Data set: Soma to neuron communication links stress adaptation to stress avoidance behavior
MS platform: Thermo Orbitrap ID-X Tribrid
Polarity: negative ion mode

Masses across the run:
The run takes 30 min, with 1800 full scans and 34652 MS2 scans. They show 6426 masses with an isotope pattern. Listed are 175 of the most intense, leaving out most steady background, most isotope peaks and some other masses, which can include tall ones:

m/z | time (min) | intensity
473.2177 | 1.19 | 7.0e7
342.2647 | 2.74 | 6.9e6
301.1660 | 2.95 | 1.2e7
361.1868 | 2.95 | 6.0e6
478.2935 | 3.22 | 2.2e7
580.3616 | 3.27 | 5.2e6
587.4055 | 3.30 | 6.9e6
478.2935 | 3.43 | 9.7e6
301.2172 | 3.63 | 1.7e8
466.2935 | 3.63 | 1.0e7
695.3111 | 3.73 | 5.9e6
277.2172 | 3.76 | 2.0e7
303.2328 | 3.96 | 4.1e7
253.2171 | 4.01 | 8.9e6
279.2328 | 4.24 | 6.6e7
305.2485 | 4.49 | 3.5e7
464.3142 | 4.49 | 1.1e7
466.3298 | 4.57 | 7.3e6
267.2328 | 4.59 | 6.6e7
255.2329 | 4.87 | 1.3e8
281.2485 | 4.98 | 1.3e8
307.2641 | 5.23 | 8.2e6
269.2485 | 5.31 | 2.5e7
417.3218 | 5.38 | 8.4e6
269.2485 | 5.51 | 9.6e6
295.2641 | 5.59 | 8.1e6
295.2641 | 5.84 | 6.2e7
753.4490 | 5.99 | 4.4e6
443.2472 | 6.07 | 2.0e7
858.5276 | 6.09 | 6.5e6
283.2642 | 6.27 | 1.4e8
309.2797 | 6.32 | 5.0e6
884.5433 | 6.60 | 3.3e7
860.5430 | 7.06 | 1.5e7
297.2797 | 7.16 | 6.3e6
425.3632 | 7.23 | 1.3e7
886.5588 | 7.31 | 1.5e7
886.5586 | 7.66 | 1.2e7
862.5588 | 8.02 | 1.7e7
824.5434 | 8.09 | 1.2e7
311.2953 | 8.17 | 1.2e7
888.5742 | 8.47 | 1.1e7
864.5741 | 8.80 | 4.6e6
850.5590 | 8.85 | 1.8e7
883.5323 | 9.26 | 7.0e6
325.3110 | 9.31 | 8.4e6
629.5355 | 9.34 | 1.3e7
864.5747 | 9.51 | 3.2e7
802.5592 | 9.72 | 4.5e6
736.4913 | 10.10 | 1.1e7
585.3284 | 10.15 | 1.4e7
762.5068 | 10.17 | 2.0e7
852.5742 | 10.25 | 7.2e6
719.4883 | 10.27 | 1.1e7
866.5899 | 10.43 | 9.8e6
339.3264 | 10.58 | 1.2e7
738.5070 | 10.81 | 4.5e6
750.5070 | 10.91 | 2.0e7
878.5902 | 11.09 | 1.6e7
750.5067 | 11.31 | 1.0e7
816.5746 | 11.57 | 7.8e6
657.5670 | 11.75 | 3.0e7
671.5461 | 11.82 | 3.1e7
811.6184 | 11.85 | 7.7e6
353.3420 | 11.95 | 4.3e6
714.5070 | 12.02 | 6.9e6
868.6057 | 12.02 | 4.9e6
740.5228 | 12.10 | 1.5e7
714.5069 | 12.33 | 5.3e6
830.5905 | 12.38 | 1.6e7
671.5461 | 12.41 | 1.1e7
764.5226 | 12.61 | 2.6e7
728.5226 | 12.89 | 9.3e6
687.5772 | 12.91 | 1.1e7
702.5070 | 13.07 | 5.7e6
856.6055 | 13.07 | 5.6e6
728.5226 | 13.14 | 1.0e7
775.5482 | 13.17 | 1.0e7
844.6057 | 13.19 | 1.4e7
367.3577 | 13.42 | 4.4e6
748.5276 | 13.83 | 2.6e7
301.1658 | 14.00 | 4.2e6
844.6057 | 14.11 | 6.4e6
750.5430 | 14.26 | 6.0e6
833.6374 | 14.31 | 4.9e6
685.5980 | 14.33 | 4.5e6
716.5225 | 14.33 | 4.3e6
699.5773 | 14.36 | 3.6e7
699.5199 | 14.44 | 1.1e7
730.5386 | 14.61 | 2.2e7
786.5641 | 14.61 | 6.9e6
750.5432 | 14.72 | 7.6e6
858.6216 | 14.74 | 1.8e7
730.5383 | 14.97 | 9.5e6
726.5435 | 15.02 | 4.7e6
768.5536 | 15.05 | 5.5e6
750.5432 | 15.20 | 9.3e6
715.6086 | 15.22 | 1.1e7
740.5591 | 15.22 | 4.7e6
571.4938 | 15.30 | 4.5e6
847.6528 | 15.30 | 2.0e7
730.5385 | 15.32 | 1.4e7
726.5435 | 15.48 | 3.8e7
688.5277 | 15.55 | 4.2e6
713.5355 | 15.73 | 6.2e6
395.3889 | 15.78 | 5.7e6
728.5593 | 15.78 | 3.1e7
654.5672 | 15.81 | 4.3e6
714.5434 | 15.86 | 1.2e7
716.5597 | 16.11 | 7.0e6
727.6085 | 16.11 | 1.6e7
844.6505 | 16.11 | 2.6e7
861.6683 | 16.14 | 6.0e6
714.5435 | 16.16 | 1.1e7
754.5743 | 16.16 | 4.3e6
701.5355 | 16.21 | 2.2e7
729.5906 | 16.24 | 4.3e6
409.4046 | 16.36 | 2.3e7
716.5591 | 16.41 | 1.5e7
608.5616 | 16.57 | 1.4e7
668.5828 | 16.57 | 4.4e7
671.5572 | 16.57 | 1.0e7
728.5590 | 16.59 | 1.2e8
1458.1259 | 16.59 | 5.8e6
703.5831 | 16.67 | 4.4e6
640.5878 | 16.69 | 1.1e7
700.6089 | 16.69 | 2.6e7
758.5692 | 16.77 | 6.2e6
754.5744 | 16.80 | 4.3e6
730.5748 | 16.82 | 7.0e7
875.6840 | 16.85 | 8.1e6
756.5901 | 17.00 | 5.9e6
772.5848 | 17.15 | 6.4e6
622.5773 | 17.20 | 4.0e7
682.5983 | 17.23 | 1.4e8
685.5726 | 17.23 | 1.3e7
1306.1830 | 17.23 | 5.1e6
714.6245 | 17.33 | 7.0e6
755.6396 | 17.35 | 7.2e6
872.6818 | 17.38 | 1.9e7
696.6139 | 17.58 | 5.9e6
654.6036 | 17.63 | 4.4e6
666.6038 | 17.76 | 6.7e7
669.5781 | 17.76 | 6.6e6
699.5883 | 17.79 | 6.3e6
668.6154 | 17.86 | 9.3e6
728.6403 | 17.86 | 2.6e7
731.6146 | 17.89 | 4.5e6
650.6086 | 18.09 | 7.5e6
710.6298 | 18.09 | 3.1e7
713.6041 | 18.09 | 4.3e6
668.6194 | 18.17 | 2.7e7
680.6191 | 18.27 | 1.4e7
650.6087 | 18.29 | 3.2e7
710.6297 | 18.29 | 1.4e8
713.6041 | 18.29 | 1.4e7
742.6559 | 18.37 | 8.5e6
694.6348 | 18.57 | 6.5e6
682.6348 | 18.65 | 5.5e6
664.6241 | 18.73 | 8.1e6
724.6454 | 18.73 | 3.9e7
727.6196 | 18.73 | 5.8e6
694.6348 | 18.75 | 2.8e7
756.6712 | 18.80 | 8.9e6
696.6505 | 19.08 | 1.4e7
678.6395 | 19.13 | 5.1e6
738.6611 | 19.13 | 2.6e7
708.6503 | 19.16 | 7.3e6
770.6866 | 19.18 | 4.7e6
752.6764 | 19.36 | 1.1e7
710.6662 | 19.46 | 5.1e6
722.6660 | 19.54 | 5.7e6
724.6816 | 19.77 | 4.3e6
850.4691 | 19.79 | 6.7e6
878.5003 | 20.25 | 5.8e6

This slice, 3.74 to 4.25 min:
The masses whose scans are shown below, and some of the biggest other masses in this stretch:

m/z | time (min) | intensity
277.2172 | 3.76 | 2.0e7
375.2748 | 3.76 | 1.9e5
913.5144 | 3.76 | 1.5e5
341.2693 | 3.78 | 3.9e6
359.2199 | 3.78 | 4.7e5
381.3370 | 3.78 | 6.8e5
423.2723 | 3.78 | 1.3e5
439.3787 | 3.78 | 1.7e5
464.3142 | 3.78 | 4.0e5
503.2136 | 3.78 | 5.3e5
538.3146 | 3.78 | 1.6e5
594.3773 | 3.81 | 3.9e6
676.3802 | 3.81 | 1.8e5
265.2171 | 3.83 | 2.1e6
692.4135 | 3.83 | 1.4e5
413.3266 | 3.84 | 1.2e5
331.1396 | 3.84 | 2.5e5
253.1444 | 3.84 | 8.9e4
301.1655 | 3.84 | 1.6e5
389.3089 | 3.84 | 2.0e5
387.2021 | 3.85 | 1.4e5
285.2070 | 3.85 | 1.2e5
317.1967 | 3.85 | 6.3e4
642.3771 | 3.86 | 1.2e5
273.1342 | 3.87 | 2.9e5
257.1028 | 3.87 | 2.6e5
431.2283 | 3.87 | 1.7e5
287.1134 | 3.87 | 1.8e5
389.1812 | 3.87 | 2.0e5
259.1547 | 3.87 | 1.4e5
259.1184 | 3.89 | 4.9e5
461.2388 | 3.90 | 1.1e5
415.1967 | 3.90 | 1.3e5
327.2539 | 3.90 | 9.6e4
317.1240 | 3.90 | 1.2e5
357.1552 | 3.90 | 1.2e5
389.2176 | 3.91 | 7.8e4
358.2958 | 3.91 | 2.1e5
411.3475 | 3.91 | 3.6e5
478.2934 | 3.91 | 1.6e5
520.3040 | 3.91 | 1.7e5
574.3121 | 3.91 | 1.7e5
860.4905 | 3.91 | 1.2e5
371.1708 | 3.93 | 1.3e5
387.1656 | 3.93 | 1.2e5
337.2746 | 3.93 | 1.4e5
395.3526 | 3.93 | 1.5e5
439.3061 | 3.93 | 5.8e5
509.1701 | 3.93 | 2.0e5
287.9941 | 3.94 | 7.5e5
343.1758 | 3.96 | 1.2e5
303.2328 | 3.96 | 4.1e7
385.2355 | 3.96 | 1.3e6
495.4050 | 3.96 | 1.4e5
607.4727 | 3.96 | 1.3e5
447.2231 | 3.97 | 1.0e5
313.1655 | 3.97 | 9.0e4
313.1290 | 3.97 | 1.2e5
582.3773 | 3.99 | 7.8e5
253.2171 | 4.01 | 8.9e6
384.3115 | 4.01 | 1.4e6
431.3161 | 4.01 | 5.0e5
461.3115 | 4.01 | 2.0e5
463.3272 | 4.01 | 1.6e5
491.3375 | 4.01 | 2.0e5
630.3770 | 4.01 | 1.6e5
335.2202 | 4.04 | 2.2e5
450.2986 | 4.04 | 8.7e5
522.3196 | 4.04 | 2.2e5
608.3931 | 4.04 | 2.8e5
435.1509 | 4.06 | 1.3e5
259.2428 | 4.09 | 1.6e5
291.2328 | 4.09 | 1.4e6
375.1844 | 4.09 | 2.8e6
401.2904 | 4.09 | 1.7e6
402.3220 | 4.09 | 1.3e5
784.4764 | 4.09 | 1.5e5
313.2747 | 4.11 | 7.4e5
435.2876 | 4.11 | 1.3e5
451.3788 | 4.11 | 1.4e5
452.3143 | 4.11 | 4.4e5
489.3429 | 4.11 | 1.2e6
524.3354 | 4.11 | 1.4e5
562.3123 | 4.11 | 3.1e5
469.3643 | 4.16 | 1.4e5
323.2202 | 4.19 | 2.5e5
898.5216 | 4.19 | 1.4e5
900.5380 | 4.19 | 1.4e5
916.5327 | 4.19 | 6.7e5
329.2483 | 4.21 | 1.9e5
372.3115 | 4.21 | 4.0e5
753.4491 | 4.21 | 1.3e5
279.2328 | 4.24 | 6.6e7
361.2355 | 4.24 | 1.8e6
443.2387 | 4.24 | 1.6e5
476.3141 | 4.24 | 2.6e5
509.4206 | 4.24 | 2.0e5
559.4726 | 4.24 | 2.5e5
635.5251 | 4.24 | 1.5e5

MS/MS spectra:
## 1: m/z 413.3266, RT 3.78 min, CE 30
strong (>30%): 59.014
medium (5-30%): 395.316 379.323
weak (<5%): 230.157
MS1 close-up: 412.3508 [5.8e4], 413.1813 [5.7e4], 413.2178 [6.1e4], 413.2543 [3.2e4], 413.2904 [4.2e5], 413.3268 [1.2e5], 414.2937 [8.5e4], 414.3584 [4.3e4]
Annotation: Ion formula C24H45O5-; adduct and structure open.
Peak assignments:
  59.014: C2H3O2-
  395.316: C24H43O4-

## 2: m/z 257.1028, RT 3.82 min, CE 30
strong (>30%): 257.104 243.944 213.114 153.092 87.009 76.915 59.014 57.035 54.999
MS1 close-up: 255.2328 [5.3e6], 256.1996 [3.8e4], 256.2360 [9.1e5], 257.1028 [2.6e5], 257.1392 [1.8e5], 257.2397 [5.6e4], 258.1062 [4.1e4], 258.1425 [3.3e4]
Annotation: Ion formula C12H17O6-; adduct and structure open.
Peak assignments:
  57.035: C3H5O-
  59.014: C2H3O2-
  87.009: C3H3O3-
  153.092: C9H13O2-
  257.104: C12H17O6- (precursor)

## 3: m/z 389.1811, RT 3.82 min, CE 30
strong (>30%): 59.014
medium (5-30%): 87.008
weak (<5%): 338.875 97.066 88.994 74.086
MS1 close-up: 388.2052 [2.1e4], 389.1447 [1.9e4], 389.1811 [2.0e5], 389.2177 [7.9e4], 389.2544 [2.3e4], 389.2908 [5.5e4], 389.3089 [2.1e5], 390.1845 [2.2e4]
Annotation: Ion formula C18H29O9-; adduct and structure open.
Peak assignments:
  59.014: C2H3O2-
  87.008: C3H3O3-
  97.066: C6H9O-

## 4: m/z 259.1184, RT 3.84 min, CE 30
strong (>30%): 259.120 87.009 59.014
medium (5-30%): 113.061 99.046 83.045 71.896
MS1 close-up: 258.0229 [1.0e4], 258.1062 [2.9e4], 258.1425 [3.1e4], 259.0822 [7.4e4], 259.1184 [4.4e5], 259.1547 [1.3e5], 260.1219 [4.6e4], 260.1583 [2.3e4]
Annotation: Ion formula C12H19O6-; adduct and structure open.
Peak assignments:
  59.014: C2H3O2-
  87.009: C3H3O3-
  99.046: C5H7O2-
  113.061: C6H9O2-
  259.120: C12H19O6- (precursor)

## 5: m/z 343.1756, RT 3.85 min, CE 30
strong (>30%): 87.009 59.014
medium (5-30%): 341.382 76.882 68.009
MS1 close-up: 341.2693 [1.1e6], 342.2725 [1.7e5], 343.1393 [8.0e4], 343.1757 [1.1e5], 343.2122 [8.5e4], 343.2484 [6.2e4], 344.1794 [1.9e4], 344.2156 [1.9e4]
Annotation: Ion formula C17H27O7-; adduct and structure open.
Peak assignments:
  59.014: C2H3O2-
  87.009: C3H3O3-

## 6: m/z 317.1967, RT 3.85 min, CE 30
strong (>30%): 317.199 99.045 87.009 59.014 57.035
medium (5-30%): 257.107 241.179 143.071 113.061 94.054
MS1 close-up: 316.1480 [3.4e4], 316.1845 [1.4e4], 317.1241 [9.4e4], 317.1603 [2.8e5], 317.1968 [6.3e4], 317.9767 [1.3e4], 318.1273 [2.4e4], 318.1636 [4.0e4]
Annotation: Ion formula C16H29O6-; adduct and structure open.
Peak assignments:
  57.035: C3H5O-
  59.014: C2H3O2-
  87.009: C3H3O3-
  99.045: C5H7O2-
  113.061: C6H9O2-
  143.071: C7H11O3-
  317.199: C16H29O6- (precursor)

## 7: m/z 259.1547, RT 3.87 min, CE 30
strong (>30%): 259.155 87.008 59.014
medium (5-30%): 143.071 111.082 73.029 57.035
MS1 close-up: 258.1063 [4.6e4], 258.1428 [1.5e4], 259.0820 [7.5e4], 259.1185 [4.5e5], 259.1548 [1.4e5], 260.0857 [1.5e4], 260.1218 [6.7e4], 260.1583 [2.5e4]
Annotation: Ion formula C13H23O5-; adduct and structure open.
Peak assignments:
  57.035: C3H5O-
  59.014: C2H3O2-
  73.029: C3H5O2-
  87.008: C3H3O3-
  111.082: C7H11O-
  143.071: C7H11O3-
  259.155: C13H23O5- (precursor)

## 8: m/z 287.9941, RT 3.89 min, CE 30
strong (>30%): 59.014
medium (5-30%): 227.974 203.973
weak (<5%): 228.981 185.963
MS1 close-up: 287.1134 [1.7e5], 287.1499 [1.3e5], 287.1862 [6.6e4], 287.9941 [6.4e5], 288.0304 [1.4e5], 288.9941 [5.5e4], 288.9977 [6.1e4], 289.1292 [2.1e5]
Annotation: Precursor loses C2H4O2 to 227.974. Ranked ion formulas (unconfirmed): C8H8N3O5P2-, score 0.69. If right, neutral C8H9N3O5P2, [M-H]-. Assuming C8H8N3O5P2-: assigned ions: 227.974 C6H4N3O3P2-, 203.973 C4H4N3O3P2-, 59.014 C2H3O2-. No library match.

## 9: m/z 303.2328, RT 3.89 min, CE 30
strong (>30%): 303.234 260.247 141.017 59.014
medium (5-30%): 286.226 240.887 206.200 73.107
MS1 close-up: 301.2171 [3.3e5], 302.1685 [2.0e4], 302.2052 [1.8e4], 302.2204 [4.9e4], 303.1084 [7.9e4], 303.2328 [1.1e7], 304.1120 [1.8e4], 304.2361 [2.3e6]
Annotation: Ion formula C20H31O2-; adduct and structure open. A better scan would help confirm this.

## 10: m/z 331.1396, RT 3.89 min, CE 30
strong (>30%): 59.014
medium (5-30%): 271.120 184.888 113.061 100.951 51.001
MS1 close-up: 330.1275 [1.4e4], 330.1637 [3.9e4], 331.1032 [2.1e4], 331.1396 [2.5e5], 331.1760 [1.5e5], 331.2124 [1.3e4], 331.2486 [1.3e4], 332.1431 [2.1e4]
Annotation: Ion formula C15H23O8-; adduct and structure open.
Peak assignments:
  59.014: C2H3O2-
  113.061: C6H9O2-

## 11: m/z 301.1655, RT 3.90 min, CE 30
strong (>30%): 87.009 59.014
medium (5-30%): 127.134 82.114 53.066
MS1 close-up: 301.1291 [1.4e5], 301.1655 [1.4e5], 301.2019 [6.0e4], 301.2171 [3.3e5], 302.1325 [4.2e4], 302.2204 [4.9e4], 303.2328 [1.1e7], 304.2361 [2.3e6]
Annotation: Ion formula C15H25O6-; adduct and structure open.
Peak assignments:
  59.014: C2H3O2-
  87.009: C3H3O3-

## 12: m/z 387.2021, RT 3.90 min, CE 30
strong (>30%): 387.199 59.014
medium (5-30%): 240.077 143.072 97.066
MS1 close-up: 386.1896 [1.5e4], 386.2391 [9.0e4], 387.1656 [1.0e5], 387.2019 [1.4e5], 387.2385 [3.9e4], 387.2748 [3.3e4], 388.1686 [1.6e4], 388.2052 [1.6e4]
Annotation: Ion formula C19H31O8-; adduct and structure open.
Peak assignments:
  59.014: C2H3O2-
  97.066: C6H9O-
  143.072: C7H11O3-
  387.199: C19H31O8- (precursor)

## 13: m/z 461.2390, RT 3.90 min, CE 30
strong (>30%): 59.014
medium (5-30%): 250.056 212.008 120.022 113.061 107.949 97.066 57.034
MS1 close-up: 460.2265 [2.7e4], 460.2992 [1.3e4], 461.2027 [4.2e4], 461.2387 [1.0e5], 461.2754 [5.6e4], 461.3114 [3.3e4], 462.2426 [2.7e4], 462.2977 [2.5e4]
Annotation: Tentative composition C22H37O10-. The spectrum may be mixed.
Peak assignments:
  57.034: C3H5O-
  59.014: C2H3O2-
  97.066: C6H9O-
  113.061: C6H9O2-
  120.022: C7H4O2-•

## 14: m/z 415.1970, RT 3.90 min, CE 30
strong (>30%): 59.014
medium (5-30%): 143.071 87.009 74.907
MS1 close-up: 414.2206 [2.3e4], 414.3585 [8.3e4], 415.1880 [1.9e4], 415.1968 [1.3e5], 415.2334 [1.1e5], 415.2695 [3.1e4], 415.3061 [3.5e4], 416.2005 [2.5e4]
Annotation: Tentative composition C20H31O9-. The spectrum may be mixed.
Peak assignments:
  59.014: C2H3O2-
  87.009: C3H3O3-
  143.071: C7H11O3-

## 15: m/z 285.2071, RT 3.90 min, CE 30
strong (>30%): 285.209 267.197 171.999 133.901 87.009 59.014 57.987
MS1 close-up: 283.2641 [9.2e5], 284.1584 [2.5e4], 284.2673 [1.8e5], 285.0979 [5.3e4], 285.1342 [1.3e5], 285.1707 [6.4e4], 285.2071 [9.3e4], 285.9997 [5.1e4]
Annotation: Ion formula C16H29O4-; adduct and structure open. The spectrum may be mixed.

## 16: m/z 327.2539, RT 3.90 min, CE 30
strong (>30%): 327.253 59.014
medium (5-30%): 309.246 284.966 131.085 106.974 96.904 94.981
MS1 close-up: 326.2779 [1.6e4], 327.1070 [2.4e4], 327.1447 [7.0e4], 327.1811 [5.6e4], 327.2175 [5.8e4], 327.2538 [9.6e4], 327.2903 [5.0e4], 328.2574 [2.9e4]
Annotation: Tentative composition C19H35O4-. The spectrum may be mixed.

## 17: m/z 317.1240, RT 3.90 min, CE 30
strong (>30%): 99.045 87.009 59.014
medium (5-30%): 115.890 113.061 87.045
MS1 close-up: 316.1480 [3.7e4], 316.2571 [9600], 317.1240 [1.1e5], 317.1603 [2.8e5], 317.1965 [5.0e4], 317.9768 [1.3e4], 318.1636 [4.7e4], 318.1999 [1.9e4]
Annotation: Tentative composition C14H21O8-. The spectrum may be mixed.
Peak assignments:
  59.014: C2H3O2-
  87.009: C3H3O3-
  87.045: C4H7O2-
  99.045: C5H7O2-
  113.061: C6H9O2-

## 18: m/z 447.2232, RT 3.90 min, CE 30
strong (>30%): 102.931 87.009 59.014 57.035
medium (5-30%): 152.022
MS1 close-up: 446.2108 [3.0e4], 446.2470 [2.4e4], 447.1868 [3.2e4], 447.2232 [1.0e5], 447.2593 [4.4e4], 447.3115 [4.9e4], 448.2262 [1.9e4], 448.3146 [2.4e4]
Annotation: Ion formula C21H35O10-; adduct and structure open.
Peak assignments:
  57.035: C3H5O-
  59.014: C2H3O2-
  87.009: C3H3O3-

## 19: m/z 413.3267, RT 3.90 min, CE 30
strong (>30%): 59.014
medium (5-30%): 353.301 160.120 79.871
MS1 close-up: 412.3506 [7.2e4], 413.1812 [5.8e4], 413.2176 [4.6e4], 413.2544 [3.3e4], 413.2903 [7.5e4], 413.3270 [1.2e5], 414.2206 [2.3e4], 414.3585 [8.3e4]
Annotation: Ion formula C24H45O5-; adduct and structure open.
Peak assignments:
  59.014: C2H3O2-

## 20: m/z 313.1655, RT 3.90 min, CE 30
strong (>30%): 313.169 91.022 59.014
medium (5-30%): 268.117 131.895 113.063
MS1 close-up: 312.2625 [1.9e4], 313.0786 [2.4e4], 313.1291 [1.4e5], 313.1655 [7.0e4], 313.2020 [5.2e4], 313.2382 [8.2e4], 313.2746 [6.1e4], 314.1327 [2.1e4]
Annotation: Tentative composition C16H25O6-. A better scan would help confirm this. The spectrum may be mixed.

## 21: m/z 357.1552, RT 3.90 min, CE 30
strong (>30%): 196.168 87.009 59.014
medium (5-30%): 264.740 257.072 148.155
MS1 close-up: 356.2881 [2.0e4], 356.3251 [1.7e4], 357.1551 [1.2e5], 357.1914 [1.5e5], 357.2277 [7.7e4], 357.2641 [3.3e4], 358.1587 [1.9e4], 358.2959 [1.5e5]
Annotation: Ion formula C17H25O8-; adduct and structure open. A better scan would help confirm this. The spectrum may be mixed.
Peak assignments:
  59.014: C2H3O2-
  87.009: C3H3O3-

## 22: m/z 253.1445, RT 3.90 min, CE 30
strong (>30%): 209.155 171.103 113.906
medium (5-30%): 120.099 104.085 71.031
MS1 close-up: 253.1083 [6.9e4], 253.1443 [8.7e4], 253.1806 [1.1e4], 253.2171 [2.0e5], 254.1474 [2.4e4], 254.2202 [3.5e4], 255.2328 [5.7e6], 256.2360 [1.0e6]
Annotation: Tentative composition C14H21O4-. The spectrum may be mixed.
Peak assignments:
  171.103: C9H15O3-
  209.155: C13H21O2-

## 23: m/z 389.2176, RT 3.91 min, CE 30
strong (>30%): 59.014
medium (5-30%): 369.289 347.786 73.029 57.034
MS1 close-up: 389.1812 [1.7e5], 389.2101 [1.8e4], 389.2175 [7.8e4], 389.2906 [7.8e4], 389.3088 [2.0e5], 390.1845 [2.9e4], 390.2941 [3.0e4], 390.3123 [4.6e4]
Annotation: Ion formula C19H33O8-; adduct and structure open.
Peak assignments:
  57.034: C3H5O-
  59.014: C2H3O2-
  73.029: C3H5O2-

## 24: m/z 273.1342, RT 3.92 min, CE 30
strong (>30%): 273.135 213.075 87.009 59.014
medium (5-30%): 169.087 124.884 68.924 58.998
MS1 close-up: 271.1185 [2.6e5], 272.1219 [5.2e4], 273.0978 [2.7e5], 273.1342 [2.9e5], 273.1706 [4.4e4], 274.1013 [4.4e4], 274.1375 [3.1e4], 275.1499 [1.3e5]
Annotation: Ion formula C13H21O6-; adduct and structure open. A better scan would help confirm this. The spectrum may be mixed.
Peak assignments:
  59.014: C2H3O2-
  87.009: C3H3O3-
  169.087: C9H13O3-
  273.135: C13H21O6- (precursor)

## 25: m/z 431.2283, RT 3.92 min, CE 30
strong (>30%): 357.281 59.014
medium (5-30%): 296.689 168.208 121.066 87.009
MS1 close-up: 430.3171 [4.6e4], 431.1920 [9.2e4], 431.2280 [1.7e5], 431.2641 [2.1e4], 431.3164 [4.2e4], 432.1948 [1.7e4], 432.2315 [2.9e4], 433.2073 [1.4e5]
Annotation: Tentative composition C21H35O9-. A better scan would help confirm this.
Peak assignments:
  59.014: C2H3O2-
  87.009: C3H3O3-
  121.066: C8H9O-

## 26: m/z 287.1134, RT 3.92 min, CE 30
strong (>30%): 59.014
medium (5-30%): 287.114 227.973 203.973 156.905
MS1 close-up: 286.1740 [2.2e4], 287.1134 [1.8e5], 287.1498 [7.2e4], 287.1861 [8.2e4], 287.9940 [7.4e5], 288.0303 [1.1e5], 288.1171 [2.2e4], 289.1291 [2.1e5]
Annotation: Tentative composition C13H19O7-.
Peak assignments:
  59.014: C2H3O2-
  287.114: C13H19O7- (precursor)

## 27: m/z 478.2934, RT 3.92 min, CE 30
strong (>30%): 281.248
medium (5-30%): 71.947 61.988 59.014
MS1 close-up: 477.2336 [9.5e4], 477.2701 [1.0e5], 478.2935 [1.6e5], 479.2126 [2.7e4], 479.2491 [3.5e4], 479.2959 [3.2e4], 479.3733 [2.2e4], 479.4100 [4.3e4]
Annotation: Ion formula C23H45NO7P-; adduct and structure open. Class: Glycerophospholipids.
Peak assignments:
  59.014: C2H3O2-
  281.248: C18H33O2-

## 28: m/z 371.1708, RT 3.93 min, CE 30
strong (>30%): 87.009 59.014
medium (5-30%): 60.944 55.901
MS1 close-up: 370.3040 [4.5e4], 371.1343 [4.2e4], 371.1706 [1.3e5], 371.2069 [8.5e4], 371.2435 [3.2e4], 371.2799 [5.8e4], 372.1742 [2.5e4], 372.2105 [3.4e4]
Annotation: Tentative composition C18H27O8-. The spectrum may be mixed.
Peak assignments:
  59.014: C2H3O2-
  87.009: C3H3O3-

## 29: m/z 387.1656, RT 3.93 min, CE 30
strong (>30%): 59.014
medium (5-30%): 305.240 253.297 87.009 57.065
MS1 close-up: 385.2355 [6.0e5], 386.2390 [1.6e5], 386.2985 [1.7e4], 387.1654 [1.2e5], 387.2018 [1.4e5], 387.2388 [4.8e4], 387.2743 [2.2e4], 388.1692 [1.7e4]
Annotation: Tentative composition C18H27O9-. The spectrum may be mixed.
Peak assignments:
  59.014: C2H3O2-
  87.009: C3H3O3-

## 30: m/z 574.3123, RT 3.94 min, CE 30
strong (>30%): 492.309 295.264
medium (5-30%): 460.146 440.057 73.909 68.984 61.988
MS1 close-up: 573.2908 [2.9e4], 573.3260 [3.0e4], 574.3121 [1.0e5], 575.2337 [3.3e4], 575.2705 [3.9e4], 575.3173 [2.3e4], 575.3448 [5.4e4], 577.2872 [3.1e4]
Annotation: Ranked ion formulas (unconfirmed): C30H44N3O8-, score 0.37. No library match.

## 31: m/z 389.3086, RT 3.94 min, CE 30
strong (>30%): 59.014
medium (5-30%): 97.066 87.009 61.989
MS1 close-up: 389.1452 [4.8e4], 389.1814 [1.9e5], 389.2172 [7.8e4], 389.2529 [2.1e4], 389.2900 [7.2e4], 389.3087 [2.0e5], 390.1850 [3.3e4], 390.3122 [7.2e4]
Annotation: Tentative composition C21H42NO5-. What was isolated is the M+1 isotope of that ion. The spectrum may be mixed.

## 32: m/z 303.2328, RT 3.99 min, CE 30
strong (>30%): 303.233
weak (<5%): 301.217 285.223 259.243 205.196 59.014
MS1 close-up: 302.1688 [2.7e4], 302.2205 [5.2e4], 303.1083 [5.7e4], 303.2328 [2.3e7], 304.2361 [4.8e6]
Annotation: FA 20:4, C20H32O2, [M-H]- (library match). Class: fatty acid.
Peak assignments:
  59.014: C2H3O2-
  205.196: C15H25-
  259.243: C19H31-
  285.223: C20H29O-
  303.233: C20H31O2- (precursor)

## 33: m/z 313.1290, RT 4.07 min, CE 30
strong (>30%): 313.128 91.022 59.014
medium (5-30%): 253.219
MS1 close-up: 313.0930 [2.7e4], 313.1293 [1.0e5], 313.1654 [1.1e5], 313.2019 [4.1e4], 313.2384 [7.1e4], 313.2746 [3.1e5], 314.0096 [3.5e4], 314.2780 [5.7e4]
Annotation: Ion formula C15H21O7-; adduct and structure open. Another ion of the same compound would help confirm this.
Peak assignments:
  59.014: C2H3O2-
  313.128: C15H21O7- (precursor)

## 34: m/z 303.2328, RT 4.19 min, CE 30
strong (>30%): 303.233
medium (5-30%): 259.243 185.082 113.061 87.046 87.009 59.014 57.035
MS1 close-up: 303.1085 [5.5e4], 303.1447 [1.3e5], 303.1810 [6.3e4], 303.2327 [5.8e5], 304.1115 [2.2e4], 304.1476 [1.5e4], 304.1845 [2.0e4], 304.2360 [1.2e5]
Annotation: Tentative composition C20H31O2-.
Peak assignments:
  57.035: C3H5O-
  59.014: C2H3O2-
  87.046: C4H7O2-
  113.061: C6H9O2-
  259.243: C19H31-
  303.233: C20H31O2- (precursor)

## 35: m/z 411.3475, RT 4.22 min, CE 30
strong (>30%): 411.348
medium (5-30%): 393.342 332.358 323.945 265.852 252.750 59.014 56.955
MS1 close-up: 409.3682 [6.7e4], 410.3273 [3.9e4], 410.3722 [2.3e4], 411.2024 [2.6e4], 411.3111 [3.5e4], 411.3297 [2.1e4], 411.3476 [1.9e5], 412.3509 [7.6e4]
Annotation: Ion formula C25H47O4-; adduct and structure open. A better scan would help confirm this.

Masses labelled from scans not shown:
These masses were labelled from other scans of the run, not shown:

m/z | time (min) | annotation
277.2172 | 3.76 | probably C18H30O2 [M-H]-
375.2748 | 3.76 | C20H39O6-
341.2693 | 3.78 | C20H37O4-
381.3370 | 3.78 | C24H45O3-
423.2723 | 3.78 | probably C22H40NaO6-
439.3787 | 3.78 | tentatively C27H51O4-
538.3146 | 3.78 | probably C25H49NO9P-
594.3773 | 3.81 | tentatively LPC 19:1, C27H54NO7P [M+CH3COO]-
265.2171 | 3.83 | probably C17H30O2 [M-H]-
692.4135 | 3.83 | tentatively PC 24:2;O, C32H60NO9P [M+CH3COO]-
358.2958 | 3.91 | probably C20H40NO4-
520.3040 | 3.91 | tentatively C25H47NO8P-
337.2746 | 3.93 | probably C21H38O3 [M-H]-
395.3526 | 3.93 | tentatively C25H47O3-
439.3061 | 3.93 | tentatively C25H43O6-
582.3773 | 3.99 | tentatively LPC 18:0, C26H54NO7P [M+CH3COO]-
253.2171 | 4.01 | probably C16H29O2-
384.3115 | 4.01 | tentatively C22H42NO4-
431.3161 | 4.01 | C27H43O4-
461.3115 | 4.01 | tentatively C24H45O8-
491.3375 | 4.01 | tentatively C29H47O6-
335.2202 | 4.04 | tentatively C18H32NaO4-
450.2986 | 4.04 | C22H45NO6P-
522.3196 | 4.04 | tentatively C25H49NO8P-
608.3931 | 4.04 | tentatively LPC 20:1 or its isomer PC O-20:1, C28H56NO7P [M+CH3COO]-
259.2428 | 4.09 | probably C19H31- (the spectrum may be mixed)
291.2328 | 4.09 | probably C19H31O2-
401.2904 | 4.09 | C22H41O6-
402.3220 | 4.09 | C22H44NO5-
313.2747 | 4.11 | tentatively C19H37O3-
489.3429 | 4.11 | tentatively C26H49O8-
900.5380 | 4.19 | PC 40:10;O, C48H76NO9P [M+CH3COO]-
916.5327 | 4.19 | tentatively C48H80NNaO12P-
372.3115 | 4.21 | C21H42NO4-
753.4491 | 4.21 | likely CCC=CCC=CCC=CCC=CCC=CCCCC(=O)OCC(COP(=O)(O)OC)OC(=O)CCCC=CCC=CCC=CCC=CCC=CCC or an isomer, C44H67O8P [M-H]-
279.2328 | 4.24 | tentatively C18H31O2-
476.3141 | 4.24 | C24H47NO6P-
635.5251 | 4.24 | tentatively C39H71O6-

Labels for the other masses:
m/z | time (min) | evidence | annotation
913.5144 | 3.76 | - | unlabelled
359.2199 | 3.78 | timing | probably [M-H+CH3COONa]- of the molecule that gives 277.2172 (C18H30O2)
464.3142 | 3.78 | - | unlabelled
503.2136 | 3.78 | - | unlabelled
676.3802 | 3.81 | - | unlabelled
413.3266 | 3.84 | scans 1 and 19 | C24H45O5-
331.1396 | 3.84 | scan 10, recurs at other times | C15H23O8- (perhaps background, or a peak's tail)
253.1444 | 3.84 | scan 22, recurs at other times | tentatively C14H21O4- (the spectrum may be mixed) (perhaps background, or a peak's tail)
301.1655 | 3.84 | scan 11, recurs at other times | C15H25O6- (perhaps background, or a peak's tail)
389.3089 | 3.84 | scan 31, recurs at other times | perhaps an isotope peak of C21H42NO5- (perhaps background, or a peak's tail)
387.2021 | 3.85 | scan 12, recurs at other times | C19H31O8- (perhaps background, or a peak's tail)
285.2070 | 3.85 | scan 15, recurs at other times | probably C16H29O4- (the spectrum may be mixed) (perhaps background, or a peak's tail)
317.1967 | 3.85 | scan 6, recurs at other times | C16H29O6- (perhaps background, or a peak's tail)
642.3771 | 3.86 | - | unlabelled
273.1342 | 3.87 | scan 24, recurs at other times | probably C13H21O6- (the spectrum may be mixed) (perhaps background, or a peak's tail)
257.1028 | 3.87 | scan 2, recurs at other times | C12H17O6- (perhaps background, or a peak's tail)
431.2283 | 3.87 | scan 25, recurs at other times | tentatively C21H35O9- (perhaps background, or a peak's tail)
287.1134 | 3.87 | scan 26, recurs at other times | tentatively C13H19O7- (perhaps background, or a peak's tail)
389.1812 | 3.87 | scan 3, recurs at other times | C18H29O9- (perhaps background, or a peak's tail)
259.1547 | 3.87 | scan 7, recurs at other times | C13H23O5- (perhaps background, or a peak's tail)
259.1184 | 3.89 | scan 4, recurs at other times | C12H19O6- (perhaps background, or a peak's tail)
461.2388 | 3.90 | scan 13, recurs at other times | tentatively C22H37O10- (the spectrum may be mixed) (perhaps background, or a peak's tail)
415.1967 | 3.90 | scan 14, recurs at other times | tentatively C20H31O9- (the spectrum may be mixed) (perhaps background, or a peak's tail)
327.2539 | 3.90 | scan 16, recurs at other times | tentatively C19H35O4- (the spectrum may be mixed) (perhaps background, or a peak's tail)
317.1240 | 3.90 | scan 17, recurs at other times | tentatively C14H21O8- (the spectrum may be mixed) (perhaps background, or a peak's tail)
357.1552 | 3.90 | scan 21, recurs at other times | probably C17H25O8- (the spectrum may be mixed) (perhaps background, or a peak's tail)
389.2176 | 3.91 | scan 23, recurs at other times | C19H33O8- (perhaps background, or a peak's tail)
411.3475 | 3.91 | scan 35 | probably C25H47O4-
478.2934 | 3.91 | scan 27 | C23H45NO7P-
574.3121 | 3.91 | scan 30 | unlabelled
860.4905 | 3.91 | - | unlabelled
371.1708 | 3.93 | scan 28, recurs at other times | tentatively C18H27O8- (the spectrum may be mixed) (perhaps background, or a peak's tail)
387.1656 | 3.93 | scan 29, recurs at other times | tentatively C18H27O9- (the spectrum may be mixed) (perhaps background, or a peak's tail)
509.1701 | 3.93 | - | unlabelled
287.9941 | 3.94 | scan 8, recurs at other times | unlabelled (perhaps background, or a peak's tail)
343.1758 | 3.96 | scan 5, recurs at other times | C17H27O7- (perhaps background, or a peak's tail)
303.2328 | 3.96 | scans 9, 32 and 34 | putatively FA 20:4, C20H32O2 [M-H]-
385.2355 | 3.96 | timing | probably [M-H+CH3COONa]- of the molecule that gives 303.2328 (putatively FA 20:4)
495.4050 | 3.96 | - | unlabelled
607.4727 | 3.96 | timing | probably [2M-H]- of the molecule that gives 303.2328 (putatively FA 20:4)
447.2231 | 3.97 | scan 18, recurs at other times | C21H35O10- (perhaps background, or a peak's tail)
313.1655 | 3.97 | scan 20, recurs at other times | tentatively C16H25O6- (the spectrum may be mixed) (perhaps background, or a peak's tail)
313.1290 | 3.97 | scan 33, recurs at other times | probably C15H21O7- (perhaps background, or a peak's tail)
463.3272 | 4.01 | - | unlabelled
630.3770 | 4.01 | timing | probably [M-H+CH3COONa]- of the molecule that gives 608.3931 (tentatively LPC 20:1 or its isomer PC O-20:1)
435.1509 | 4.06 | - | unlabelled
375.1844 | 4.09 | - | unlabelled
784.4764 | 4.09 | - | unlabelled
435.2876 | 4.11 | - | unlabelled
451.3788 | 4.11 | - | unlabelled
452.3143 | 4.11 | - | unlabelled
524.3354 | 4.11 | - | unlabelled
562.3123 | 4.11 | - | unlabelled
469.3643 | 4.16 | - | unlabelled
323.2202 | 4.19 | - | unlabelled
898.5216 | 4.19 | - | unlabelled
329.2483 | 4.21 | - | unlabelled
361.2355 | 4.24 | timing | probably [M-H+CH3COONa]- of the molecule that gives 279.2328 (tentatively C18H32O2)
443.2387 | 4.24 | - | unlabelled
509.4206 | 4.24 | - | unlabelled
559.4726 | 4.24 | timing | probably [2M-H]- of the molecule that gives 279.2328 (tentatively C18H32O2)

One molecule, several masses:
- At 3.76 min, 2 masses probably come from one molecule, C18H30O2: 277.2172 [M-H]- and 359.2199 [M-H+CH3COONa]-.
- At 3.96 min, 3 masses probably come from one molecule, putatively FA 20:4 (C20H32O2): 303.2328 [M-H]-, 385.2355 [M-H+CH3COONa]- and 607.4727 [2M-H]-.
- At 4.04 min, 2 masses probably come from one molecule, tentatively LPC 20:1 or its isomer PC O-20:1 (C28H56NO7P): 608.3931 [M+CH3COO]- and 630.3770 [M-H+CH3COONa]-.
- At 4.24 min, 3 masses probably come from one molecule, C18H32O2: 279.2328 [M-H]-, 361.2355 [M-H+CH3COONa]- and 559.4726 [2M-H]-.